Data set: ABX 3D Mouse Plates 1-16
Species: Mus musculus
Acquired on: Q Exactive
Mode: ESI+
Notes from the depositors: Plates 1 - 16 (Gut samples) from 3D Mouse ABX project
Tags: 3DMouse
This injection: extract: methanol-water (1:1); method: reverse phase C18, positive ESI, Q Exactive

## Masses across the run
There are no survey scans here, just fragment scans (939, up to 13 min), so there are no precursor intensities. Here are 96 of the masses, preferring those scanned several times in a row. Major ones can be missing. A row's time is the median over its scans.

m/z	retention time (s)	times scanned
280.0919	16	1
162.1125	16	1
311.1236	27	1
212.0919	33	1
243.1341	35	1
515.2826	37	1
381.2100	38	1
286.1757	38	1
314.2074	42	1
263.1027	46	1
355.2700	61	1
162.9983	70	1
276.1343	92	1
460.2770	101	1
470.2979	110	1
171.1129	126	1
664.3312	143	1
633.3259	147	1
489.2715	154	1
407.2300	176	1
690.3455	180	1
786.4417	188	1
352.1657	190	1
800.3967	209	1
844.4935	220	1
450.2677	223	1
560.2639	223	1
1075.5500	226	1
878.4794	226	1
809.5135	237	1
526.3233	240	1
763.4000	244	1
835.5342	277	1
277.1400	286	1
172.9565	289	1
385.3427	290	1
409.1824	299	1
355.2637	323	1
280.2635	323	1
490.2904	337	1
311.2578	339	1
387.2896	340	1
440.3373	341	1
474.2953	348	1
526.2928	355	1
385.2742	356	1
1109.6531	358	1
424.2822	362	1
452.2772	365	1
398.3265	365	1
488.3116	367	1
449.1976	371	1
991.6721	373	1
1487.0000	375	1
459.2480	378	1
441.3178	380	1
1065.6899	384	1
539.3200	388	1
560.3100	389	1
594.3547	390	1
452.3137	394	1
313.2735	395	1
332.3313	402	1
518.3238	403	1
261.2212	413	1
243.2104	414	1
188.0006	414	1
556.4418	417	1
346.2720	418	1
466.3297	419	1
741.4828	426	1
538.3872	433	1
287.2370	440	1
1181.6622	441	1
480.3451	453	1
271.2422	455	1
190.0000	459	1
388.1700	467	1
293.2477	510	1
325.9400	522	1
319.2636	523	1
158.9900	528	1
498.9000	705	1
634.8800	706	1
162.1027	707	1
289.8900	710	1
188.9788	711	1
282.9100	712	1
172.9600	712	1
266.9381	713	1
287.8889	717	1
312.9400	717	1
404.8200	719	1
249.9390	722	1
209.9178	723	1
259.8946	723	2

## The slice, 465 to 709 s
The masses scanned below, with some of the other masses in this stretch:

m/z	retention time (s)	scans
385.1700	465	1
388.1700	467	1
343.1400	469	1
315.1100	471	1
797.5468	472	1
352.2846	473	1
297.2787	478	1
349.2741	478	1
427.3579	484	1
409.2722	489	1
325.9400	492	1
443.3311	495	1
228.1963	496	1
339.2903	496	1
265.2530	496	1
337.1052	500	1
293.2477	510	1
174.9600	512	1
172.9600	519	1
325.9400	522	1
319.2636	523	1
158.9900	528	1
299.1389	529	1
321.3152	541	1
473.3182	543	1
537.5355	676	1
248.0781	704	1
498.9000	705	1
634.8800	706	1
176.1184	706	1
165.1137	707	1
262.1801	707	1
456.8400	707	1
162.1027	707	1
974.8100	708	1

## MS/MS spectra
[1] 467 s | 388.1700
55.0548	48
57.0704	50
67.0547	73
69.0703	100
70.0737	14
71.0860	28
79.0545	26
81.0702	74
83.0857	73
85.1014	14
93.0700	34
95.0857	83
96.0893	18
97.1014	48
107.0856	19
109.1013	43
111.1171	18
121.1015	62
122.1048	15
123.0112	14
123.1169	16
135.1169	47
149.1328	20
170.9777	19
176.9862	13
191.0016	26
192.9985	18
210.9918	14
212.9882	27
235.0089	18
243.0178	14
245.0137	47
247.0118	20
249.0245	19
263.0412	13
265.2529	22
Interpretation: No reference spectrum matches. Candidate ion formulas, none certain: C28H22NO+ 0.61; C20H26N3O3S+ 0.10. Top candidate: [M+H]+ of C28H21NO. Fragments with one fitting formula: 95.0857 C7H11+, 83.0857 C6H11+, 81.0702 C6H9+, 69.0703 C5H9+, 67.0547 C5H7+.

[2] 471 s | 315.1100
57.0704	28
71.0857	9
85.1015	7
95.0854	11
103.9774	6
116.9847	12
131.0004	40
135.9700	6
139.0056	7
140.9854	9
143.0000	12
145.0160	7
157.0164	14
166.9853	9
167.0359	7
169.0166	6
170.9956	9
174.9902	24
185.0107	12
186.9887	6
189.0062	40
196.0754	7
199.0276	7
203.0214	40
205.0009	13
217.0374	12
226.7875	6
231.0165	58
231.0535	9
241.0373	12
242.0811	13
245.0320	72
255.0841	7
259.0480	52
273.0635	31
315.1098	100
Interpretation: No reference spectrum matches. Formula: undetermined. Precursor loses C3H6 to 273.0635, C4H8 to 259.0480. Fragments with one fitting formula: 95.0854 C7H11+, 85.1015 C6H13+, 71.0857 C5H11+, 57.0704 C4H9+.

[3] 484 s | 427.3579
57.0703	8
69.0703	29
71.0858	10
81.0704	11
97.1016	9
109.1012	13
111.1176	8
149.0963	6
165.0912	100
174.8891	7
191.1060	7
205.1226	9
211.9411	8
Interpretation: Fragments: 165.0912 C10H13O2+, 109.1012 C8H13+, 69.0703 C5H9+. The ion is C29H47O2+. Likely class: Prenol lipids.

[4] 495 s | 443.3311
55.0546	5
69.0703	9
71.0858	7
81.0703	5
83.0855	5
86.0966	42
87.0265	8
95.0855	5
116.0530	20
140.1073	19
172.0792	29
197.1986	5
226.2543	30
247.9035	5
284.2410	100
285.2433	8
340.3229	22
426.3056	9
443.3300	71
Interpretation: Ion formula probably C24H47N2O3S+.

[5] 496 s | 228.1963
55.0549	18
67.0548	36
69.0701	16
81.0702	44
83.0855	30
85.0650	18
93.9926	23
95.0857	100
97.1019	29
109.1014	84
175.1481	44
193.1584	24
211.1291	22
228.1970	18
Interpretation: The ion is C13H26NO2+.

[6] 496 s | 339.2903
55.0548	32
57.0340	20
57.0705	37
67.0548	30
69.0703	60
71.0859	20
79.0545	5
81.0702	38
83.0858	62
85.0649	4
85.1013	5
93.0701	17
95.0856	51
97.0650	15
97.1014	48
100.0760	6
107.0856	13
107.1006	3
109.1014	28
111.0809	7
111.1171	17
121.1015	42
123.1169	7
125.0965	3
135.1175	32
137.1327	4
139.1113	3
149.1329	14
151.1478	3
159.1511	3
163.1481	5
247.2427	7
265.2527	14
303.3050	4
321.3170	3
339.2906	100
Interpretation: Ion C21H39O3+, likely [M+H-H2O]+ of C21H40O4; structure open. Likely class: Glycerolipids.

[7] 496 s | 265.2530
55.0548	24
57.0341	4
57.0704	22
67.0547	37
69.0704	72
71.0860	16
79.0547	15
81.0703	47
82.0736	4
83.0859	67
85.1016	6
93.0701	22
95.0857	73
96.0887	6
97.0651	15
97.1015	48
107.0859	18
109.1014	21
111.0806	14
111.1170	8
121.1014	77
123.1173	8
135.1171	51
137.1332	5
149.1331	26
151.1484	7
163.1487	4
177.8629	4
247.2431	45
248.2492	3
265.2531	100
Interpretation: The ion is C18H33O+. Likely class: Fatty Acyls.

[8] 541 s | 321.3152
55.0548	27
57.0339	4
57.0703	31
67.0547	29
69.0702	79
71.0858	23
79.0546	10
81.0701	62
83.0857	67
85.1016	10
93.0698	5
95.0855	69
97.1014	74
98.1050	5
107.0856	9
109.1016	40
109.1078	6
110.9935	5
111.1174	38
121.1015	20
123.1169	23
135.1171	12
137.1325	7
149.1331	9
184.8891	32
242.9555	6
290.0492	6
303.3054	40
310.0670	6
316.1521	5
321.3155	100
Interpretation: The ion is C22H41O+. Likely class: Fatty Acyls.

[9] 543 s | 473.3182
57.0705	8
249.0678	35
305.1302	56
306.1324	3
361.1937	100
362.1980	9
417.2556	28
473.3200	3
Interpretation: Ion C29H46O3P+, likely [M+H]+ of C29H45O3P; structure open. Likely class: Benzene and substituted derivatives.
Candidates for C29H45O3P [M+H]+, with the chance of each:
25% CC(C)(C)c1ccc(OP(C)(=O)Oc2ccc(C(C)(C)C)cc2C(C)(C)C)c(C(C)(C)C)c1
14% bis(2,4-ditert-butylphenyl) methyl phosphite, COP(Oc1ccc(C(C)(C)C)cc1C(C)(C)C)Oc1ccc(C(C)(C)C)cc1C(C)(C)C
11% Cc1cc(C(C)(C)C)c(OP(O)Oc2ccc(C(C)(C)C)cc2C(C)(C)C)c(C(C)(C)C)c1
50% something else

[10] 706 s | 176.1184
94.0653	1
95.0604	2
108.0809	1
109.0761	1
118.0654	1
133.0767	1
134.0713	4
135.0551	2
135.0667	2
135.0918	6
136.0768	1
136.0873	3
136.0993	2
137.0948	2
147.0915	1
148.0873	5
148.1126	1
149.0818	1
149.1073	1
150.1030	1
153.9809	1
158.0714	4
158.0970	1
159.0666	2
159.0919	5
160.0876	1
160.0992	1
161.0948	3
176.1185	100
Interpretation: The ion is C10H14N3+.

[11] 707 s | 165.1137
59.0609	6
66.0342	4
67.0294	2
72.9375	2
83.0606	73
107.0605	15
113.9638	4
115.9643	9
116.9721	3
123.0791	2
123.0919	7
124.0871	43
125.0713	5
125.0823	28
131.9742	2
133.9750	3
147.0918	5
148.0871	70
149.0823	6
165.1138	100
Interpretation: The ion is C8H13N4+.

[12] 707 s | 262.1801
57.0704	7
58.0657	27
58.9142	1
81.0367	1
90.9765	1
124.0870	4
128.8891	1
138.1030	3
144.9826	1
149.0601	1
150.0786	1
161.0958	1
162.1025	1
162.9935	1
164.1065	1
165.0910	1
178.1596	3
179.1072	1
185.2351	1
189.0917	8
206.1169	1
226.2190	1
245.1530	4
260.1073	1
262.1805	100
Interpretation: Fragments: 245.1530 C16H21O2+, 189.0917 C12H13O2+, 58.0657 C3H8N+, 57.0704 C4H9+. The ion is C16H24NO2+.

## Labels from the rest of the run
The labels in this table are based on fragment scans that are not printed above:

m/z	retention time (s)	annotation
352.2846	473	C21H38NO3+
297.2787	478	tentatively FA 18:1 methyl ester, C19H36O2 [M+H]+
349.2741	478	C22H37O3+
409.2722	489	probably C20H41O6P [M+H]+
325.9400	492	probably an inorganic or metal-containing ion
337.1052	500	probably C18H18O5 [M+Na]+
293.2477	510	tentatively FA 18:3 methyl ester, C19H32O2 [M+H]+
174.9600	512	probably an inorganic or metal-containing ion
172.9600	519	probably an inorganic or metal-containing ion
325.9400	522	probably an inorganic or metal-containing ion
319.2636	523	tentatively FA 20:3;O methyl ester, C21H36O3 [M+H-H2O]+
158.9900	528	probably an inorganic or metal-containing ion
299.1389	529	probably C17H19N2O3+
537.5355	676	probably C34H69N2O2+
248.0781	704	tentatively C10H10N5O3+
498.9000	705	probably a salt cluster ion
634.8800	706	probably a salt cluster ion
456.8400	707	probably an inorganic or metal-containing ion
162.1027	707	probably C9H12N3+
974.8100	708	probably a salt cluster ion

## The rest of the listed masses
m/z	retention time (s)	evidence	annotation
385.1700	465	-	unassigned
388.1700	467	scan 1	unassigned
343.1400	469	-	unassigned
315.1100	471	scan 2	unassigned
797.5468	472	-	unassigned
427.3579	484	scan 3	C29H47O2+
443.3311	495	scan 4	tentatively C24H47N2O3S+
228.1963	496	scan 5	C13H26NO2+
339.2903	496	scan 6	probably C21H40O4 [M+H-H2O]+
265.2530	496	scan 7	C18H33O+
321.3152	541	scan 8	C22H41O+
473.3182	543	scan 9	probably C29H45O3P [M+H]+
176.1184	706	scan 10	C10H14N3+
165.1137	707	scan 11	C8H13N4+
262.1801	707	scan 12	C16H24NO2+